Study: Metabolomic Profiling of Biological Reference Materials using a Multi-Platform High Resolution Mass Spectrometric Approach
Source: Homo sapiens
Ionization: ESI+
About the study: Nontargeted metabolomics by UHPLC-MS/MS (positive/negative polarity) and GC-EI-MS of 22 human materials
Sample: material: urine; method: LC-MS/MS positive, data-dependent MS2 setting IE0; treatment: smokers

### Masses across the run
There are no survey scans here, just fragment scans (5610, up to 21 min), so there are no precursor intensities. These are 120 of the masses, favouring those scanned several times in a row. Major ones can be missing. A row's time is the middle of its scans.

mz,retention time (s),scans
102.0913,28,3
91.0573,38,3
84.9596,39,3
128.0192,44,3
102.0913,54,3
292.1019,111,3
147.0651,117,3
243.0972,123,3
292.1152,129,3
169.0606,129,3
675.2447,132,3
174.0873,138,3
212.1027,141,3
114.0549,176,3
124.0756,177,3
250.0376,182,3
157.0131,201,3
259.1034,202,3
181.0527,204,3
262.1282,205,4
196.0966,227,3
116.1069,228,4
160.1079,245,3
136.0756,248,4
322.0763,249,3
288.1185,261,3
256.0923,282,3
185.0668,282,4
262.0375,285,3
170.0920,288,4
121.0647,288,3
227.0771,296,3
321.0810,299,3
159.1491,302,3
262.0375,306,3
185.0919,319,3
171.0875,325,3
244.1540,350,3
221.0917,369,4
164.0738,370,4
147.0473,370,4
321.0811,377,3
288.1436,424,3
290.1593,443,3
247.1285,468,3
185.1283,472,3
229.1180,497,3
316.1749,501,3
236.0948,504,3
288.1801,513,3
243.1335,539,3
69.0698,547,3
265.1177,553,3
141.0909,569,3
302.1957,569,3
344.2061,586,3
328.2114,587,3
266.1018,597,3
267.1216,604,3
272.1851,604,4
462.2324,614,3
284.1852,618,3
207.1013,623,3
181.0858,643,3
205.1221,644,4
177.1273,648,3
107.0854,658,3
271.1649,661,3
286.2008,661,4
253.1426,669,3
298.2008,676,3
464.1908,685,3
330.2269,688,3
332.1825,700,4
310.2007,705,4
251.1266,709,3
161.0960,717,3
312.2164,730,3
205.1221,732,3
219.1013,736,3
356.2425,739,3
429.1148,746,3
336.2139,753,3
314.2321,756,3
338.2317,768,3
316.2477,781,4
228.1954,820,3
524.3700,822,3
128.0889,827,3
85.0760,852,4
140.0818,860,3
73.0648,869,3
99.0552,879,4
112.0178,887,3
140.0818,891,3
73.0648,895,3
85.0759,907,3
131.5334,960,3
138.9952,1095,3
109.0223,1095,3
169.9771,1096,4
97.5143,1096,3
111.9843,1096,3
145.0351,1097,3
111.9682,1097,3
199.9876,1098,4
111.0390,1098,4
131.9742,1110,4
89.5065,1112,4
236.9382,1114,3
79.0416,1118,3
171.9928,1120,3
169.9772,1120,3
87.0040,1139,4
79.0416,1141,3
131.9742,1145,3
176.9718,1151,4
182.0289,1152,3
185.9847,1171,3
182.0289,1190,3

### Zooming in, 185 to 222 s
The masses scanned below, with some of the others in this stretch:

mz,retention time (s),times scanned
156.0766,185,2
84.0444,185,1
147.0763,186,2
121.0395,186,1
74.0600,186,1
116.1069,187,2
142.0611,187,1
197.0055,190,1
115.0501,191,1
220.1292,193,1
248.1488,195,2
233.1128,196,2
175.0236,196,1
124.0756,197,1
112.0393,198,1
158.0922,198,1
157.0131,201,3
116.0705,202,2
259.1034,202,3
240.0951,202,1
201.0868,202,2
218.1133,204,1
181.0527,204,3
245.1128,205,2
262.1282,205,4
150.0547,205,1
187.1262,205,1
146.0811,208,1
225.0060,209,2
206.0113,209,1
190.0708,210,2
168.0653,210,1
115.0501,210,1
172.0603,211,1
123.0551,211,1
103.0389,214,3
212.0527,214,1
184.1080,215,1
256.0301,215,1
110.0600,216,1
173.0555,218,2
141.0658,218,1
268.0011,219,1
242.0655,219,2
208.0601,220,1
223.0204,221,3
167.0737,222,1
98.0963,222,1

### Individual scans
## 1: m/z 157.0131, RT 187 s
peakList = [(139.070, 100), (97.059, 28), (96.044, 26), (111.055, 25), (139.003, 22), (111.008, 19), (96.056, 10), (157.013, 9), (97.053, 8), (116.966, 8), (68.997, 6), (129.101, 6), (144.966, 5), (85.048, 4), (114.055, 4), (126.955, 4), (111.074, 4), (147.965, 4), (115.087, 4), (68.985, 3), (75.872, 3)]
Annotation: Ion C6H5O5+, likely [M+H]+ of C6H4O5; structure open. Some main peaks are unassigned, so the spectrum may be mixed.

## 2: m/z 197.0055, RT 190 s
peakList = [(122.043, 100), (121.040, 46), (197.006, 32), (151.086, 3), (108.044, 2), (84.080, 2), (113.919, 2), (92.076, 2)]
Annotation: Tentative composition C6H6NaO6+. Another ion of the same compound would help confirm this. Some main peaks are unassigned, so the spectrum may be mixed.

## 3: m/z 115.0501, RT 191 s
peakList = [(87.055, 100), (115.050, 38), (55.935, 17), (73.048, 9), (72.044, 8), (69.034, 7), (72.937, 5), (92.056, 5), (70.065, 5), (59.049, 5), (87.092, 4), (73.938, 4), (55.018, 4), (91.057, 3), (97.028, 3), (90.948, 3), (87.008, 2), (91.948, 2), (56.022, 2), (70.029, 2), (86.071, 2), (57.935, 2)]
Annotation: Ion C4H7N2O2+, likely [M+H]+ of C4H6N2O2; structure open. Confidence 0.95.
Assigned peaks:
m/z 59.049 C3H7O+ (loss of CN2O)
m/z 72.044 C3H6NO+ (loss of HNCO)
m/z 87.055 C3H7N2O+ (loss of CO)
m/z 115.050 precursor
Possible structures for C4H6N2O2 [M+H]+ (probability):
2,5-Diketopiperazine, OC1=NCC(O)=NC1 6%
Dioxy-creatinine, CN1CC(O)=NC1=O 6%
something else 88%

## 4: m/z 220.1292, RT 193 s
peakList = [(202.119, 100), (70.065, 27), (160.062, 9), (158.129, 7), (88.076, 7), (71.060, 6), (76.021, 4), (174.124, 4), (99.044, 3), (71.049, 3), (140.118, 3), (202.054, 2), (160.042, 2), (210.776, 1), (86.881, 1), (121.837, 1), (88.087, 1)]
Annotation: Ion C8H18N3O4+, likely [M+H]+ of C8H17N3O4; structure open. Confidence 0.90. Class: Carboxylic acids and derivatives.
Assigned peaks:
m/z 70.065 C4H8N+
m/z 71.060 C3H7N2+
m/z 88.076 C4H10NO+
m/z 158.129 C7H16N3O+ (loss of CH2O3)
m/z 202.119 C8H16N3O3+ (loss of H2O)

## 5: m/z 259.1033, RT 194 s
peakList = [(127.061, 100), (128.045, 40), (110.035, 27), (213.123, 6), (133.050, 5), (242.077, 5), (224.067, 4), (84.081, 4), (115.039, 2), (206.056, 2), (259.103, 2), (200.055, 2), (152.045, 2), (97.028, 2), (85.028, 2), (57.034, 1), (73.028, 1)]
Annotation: Putatively Acadesine (C9H14N4O5, [M+H]+): NC(=O)c1ncn(C2OC(CO)C(O)C2O)c1N. Class: Imidazole ribonucleosides and ribonucleotides.
Assigned peaks:
m/z 57.034 C3H5O+
m/z 73.028 C3H5O2+
m/z 85.028 C4H5O2+
m/z 97.028 C5H5O2+
m/z 110.035 C4H4N3O+
m/z 115.039 C5H7O3+
m/z 127.061 C4H7N4O+
m/z 128.045 C4H6N3O2+
m/z 133.050 C5H9O4+
m/z 152.045 C6H6N3O2+
m/z 206.056 C9H8N3O3+ (loss of 2 H2O + NH3)
m/z 224.067 C9H10N3O4+ (loss of H2O + NH3)
m/z 242.077 C9H12N3O5+ (loss of NH3)
m/z 259.103 precursor

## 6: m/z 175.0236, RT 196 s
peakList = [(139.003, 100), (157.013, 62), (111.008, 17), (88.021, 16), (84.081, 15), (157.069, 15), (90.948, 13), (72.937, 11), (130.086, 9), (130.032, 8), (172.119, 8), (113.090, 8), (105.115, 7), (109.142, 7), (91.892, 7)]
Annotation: Mass differences fit H2O to 157.013, 2 H2O to 139.003, CH2O2 + H2O to 111.008. By mass alone: 157.013 C6H5O5+, 111.008 C5H3O3+.

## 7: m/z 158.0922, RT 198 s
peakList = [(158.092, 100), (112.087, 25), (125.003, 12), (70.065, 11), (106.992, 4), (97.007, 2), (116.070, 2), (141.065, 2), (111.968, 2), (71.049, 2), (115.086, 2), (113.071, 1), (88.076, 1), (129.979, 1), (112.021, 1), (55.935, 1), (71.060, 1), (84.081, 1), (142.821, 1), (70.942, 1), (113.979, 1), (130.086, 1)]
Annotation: Ion C6H12N3O2+, likely [M+H]+ of C6H11N3O2; structure open. Confidence 0.94. Class: Carboxylic acids and derivatives.
Assigned peaks:
m/z 70.065 C4H8N+ (loss of C2H4N2O2)
m/z 71.049 C4H7O+ (loss of C2H5N3O)
m/z 88.076 C4H10NO+ (loss of C2H2N2O)
m/z 112.087 C5H10N3+ (loss of CH2O2)
m/z 113.071 C5H9N2O+ (loss of CH3NO)
m/z 115.086 C5H11N2O+ (loss of HNCO)
m/z 116.070 C5H10NO2+ (loss of CH2N2)
m/z 141.065 C6H9N2O2+ (loss of NH3)
m/z 158.092 precursor
Possible structures for C6H11N3O2 [M+H]+ (probability):
NC1=NCCCC(C(=O)O)N1 24%
something else 76%

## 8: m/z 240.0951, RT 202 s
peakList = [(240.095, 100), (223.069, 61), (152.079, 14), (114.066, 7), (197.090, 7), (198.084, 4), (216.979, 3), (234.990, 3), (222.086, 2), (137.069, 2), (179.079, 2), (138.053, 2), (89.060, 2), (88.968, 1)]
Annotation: C8H15N3O4, seen as [M+Na]+; assigned to Acetylcitrulline, CC(=O)NC(CCCNC(N)=O)C(=O)O. Confidence 0.97. Class: Carboxylic acids and derivatives.
Assigned peaks:
m/z 114.066 C4H8N3O+
m/z 152.079 C5H11N3NaO+ (loss of C3H4O3)
m/z 197.090 C7H14N2NaO3+ (loss of HNCO)
m/z 198.084 C6H13N3NaO3+ (loss of C2H2O)
m/z 223.069 C8H12N2NaO4+ (loss of NH3)
m/z 240.095 precursor
Possible structures for C8H15N3O4 [M+Na]+ (probability):
Acetylcitrulline, CC(=O)NC(CCCNC(N)=O)C(=O)O 97%
something else 3%

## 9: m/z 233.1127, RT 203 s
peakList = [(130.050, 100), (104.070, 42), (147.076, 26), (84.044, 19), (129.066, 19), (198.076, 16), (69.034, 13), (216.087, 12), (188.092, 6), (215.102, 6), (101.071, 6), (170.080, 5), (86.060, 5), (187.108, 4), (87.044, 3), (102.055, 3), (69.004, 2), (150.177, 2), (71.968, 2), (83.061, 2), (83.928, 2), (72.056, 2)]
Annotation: Ion C9H17N2O5+, likely [M+H]+ of C9H16N2O5; structure open. Confidence 0.97. Class: Carboxylic acids and derivatives.
Assigned peaks:
m/z 69.034 C4H5O+
m/z 84.044 C4H6NO+
m/z 86.060 C4H8NO+
m/z 101.071 C4H9N2O+
m/z 104.070 C4H10NO2+
m/z 129.066 C5H9N2O2+
m/z 130.050 C5H8NO3+
m/z 147.076 C5H11N2O3+ (loss of C4H6O2)
m/z 170.080 C8H12NO3+ (loss of CH5NO2)
m/z 187.108 C8H15N2O3+ (loss of CH2O2)
m/z 188.092 C8H14NO4+ (loss of CH3NO)
m/z 198.076 C9H12NO4+ (loss of H2O + NH3)
m/z 215.102 C9H15N2O4+ (loss of H2O)
m/z 216.087 C9H14NO5+ (loss of NH3)
Possible structures for C9H16N2O5 [M+H]+ (probability):
3-hydroxybutyroyl glutamine, CC(O)CC(=O)NC(CCC(N)=O)C(=O)O (in silico) 11%
something else 89%

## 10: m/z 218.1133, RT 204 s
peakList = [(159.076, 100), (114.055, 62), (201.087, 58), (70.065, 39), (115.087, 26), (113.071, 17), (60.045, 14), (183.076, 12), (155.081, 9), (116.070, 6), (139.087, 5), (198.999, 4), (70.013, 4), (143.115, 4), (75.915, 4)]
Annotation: Comes out with scan 8, and together they fit one molecule, C8H15N3O4, as [M+Na]+ there and [M+H]+ here. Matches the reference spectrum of Acetylcitrulline. Formula C8H15N3O4, ion [M+H]+, structure CC(=O)NC(CCCNC(N)=O)C(=O)O. Compound class: Organic acids and derivatives / Carboxylic acids and derivatives.
Assigned peaks:
m/z 60.045 C2H6NO+
m/z 70.065 C4H8N+
m/z 113.071 C5H9N2O+
m/z 114.055 C5H8NO2+
m/z 115.087 C5H11N2O+
m/z 139.087 C7H11N2O+ (loss of CH5NO3)
m/z 155.081 C7H11N2O2+ (loss of CH5NO2)
m/z 159.076 C6H11N2O3+ (loss of C2H5NO)
m/z 183.076 C8H11N2O3+ (loss of H2O + NH3)
m/z 201.087 C8H13N2O4+ (loss of NH3)

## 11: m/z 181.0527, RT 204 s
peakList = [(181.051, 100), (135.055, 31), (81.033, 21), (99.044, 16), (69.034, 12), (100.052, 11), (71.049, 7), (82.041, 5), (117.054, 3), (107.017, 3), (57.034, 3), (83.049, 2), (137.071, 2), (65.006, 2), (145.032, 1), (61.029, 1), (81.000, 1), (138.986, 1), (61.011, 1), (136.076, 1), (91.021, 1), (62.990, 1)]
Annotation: By mass alone: 117.054 C5H9O3+, 71.049 C4H7O+, 57.034 C3H5O+.

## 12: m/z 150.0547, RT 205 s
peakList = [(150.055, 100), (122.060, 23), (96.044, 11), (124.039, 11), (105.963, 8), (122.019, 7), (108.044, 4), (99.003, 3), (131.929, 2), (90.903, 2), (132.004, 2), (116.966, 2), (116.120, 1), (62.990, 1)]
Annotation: Composition C8H8NO2+; not identified further. Confidence 1.00.
Assigned peaks:
m/z 96.044 C5H6NO+ (loss of C3H2O)
m/z 108.044 C6H6NO+ (loss of C2H2O)
m/z 122.060 C7H8NO+ (loss of CO)
m/z 124.039 C6H6NO2+ (loss of C2H2)
m/z 150.055 precursor

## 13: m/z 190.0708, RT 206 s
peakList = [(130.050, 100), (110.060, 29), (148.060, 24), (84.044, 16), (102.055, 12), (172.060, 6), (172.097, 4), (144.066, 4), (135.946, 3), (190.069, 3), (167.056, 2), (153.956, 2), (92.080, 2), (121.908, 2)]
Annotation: N-acetyl-dl-glutamic acid, C7H11NO5, [M+H]+, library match (level 2). SMILES CC(O)=NC(CCC(=O)O)C(=O)O. Belongs to Carboxylic acids and derivatives.
Assigned peaks:
m/z 84.044 C4H6NO+
m/z 102.055 C4H8NO2+ (loss of C3H4O3)
m/z 130.050 C5H8NO3+ (loss of C2H4O2)
m/z 144.066 C6H10NO3+ (loss of CH2O2)
m/z 148.060 C5H10NO4+ (loss of C2H2O)
m/z 172.060 C7H10NO4+ (loss of H2O)
m/z 190.069 precursor

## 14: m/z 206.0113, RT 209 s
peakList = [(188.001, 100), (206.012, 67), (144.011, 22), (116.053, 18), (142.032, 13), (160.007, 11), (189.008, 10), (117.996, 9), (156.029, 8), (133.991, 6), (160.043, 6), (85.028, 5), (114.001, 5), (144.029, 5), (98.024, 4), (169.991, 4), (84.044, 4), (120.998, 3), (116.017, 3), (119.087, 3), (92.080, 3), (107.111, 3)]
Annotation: Ion C6H8NO5S+, likely [M+H]+ of C6H7NO5S; structure open. Confidence 0.85. Class: Carboxylic acids and derivatives.
Assigned peaks:
m/z 85.028 C4H5O2+
m/z 98.024 C4H4NO2+
m/z 114.001 C4H4NOS+ (loss of C2H4O4)
m/z 117.996 C3H4NO2S+ (loss of C3H4O3)
m/z 133.991 C3H4NO3S+ (loss of C3H4O2)
m/z 144.011 C5H6NO2S+ (loss of CH2O3)
m/z 144.029 C5H6NO4+ (loss of CH2OS)
m/z 156.029 C6H6NO4+ (loss of H2OS)
m/z 160.007 C5H6NO3S+ (loss of CH2O2)
m/z 188.001 C6H6NO4S+ (loss of H2O)
m/z 206.012 precursor
Possible structures for C6H7NO5S [M+H]+ (probability):
O=C(O)C1=NC(C(=O)O)CS(=O)C1 (in silico) 20%
something else 80%

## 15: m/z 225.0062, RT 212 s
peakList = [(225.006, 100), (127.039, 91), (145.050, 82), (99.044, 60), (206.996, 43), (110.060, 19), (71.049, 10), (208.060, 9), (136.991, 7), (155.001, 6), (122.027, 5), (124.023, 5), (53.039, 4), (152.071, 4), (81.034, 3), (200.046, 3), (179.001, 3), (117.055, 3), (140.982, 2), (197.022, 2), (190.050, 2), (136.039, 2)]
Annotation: Tentative composition C6H9O7S+. Confidence 0.81.
Assigned peaks:
m/z 53.039 C4H5+
m/z 71.049 C4H7O+
m/z 99.044 C5H7O2+
m/z 127.039 C6H7O3+ (loss of H2O4S)
m/z 136.991 C3H5O4S+ (loss of C3H4O3)
m/z 145.050 C6H9O4+ (loss of SO3)
m/z 155.001 C3H7O5S+ (loss of C3H2O2)
m/z 206.996 C6H7O6S+ (loss of H2O)
m/z 225.006 precursor

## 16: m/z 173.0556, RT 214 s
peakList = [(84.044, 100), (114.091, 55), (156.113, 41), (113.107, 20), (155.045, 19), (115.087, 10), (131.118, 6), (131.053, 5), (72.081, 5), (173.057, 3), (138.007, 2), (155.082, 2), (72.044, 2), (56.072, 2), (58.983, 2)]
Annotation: Ion C6H9N2O4+, likely [M+H]+ of C6H8N2O4; structure open. Confidence 0.75.
Assigned peaks:
m/z 84.044 C4H6NO+ (loss of C2H3NO3)
m/z 155.045 C6H7N2O3+ (loss of H2O)
m/z 173.057 precursor
Possible structures for C6H8N2O4 [M+H]+ (probability):
hydantoin-5-propionic acid, O=C(O)CCC1NC(=O)NC1=O 27%
something else 73%

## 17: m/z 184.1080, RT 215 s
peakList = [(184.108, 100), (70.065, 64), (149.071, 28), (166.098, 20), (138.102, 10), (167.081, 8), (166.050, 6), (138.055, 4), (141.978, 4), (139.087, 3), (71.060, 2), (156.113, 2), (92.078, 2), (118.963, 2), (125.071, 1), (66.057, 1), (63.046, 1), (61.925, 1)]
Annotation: Composition C8H14N3O2+; not identified further. Confidence 1.00.
Assigned peaks:
m/z 70.065 C4H8N+
m/z 138.055 C7H8NO2+ (loss of CH6N2)
m/z 138.102 C7H12N3+ (loss of CH2O2)
m/z 139.087 C7H11N2O+ (loss of CH3NO)
m/z 149.071 C8H9N2O+ (loss of H2O + NH3)
m/z 166.098 C8H12N3O+ (loss of H2O)
m/z 167.081 C8H11N2O2+ (loss of NH3)
m/z 184.108 precursor

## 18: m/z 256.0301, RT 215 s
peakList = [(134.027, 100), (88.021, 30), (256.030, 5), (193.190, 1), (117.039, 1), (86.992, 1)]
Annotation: Formula candidates: C7H14NO5S2+, score 0.49.

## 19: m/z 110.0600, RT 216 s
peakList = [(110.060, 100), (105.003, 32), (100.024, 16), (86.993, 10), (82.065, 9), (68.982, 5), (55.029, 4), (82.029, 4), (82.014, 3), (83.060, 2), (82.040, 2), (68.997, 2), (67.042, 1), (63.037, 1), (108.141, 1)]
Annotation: Composition C6H8NO+; not identified further. Another ion of the same compound would help confirm this.

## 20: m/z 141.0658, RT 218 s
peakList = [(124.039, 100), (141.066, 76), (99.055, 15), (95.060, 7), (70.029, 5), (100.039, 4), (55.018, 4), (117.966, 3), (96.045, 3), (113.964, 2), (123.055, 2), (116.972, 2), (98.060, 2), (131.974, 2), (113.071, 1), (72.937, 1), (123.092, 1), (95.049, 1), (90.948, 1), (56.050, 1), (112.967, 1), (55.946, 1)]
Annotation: Composition C6H9N2O2+; not identified further. Confidence 1.00.
Assigned peaks:
m/z 70.029 C3H4NO+ (loss of C3H5NO)
m/z 95.060 C5H7N2+ (loss of CH2O2)
m/z 99.055 C4H7N2O+ (loss of C2H2O)
m/z 100.039 C4H6NO2+ (loss of C2H3N)
m/z 124.039 C6H6NO2+ (loss of NH3)
m/z 141.066 precursor

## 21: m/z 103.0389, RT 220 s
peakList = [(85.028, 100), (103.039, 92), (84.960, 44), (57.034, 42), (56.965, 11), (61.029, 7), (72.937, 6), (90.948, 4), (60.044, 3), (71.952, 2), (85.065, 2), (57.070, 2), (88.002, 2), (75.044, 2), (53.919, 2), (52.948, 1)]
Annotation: Ion C4H7O3+, likely [M+H]+ of C4H6O3; structure open. Confidence 0.99.
Assigned peaks:
m/z 57.034 C3H5O+ (loss of CH2O2)
m/z 61.029 C2H5O2+ (loss of C2H2O)
m/z 85.028 C4H5O2+ (loss of H2O)
m/z 103.039 precursor
Possible structures for C4H6O3 [M+H]+ (probability):
Acetoacetic acid, CC(=O)CC(=O)O 9%
O=C1CC(O)CO1 6%
3,4-dihydroxybut-3-en-2-one, CC(=O)C(O)=CO 5%
something else 80%

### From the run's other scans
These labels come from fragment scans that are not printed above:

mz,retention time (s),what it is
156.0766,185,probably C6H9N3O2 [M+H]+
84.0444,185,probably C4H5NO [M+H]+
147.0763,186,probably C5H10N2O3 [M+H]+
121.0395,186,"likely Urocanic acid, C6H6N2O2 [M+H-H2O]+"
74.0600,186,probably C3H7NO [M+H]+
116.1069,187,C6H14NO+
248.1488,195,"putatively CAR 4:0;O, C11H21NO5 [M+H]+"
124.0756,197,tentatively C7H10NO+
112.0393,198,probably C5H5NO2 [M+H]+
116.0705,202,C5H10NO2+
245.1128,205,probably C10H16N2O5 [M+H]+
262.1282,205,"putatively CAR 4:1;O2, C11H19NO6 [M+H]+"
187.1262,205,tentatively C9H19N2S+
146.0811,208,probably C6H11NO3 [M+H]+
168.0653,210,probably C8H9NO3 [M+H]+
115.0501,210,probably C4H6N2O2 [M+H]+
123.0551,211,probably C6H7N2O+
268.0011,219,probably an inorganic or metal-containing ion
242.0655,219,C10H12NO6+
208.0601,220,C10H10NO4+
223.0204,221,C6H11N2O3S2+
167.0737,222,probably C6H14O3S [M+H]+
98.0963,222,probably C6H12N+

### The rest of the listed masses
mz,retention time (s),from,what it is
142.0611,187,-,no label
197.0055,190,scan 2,tentatively C6H6NaO6+ (the spectrum may be mixed)
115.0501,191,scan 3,probably C4H6N2O2 [M+H]+
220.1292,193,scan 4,probably C8H17N3O4 [M+H]+
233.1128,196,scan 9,probably C9H16N2O5 [M+H]+
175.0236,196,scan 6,no label
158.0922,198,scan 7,probably C6H11N3O2 [M+H]+
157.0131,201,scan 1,probably C6H4O5 [M+H]+ (the spectrum may be mixed)
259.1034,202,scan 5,"putatively Acadesine, C9H14N4O5 [M+H]+"
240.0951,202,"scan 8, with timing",probably [M+Na]+ of the molecule that gives 218.1133 (putatively Acetylcitrulline)
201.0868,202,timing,probably [M+H-NH3]+ of the molecule that gives 218.1133 (putatively Acetylcitrulline)
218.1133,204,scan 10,"putatively Acetylcitrulline, C8H15N3O4 [M+H]+"
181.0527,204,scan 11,no label
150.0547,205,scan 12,C8H8NO2+
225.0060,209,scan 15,tentatively C6H9O7S+
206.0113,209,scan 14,probably C6H7NO5S [M+H]+
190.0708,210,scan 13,"putatively N-acetyl-dl-glutamic acid, C7H11NO5 [M+H]+"
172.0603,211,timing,probably [M+H-H2O]+ of the molecule that gives 190.0708 (putatively N-acetyl-dl-glutamic acid)
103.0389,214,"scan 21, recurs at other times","probably C4H6O3 [M+H]+ (perhaps background, or a peak's tail)"
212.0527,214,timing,probably [M+Na]+ of the molecule that gives 190.0708 (putatively N-acetyl-dl-glutamic acid)
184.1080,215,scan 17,C8H14N3O2+
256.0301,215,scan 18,no label
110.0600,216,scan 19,probably C6H8NO+
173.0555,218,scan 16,probably C6H8N2O4 [M+H]+
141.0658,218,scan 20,C6H9N2O2+

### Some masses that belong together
- At 204 s, 3 masses probably come from one molecule, putatively Acetylcitrulline (C8H15N3O4): 218.1133 [M+H]+, 240.0951 [M+Na]+ and 201.0868 [M+H-NH3]+.
- At 210 s, 3 masses probably come from one molecule, putatively N-acetyl-dl-glutamic acid (C7H11NO5): 190.0708 [M+H]+, 212.0527 [M+Na]+ and 172.0603 [M+H-H2O]+.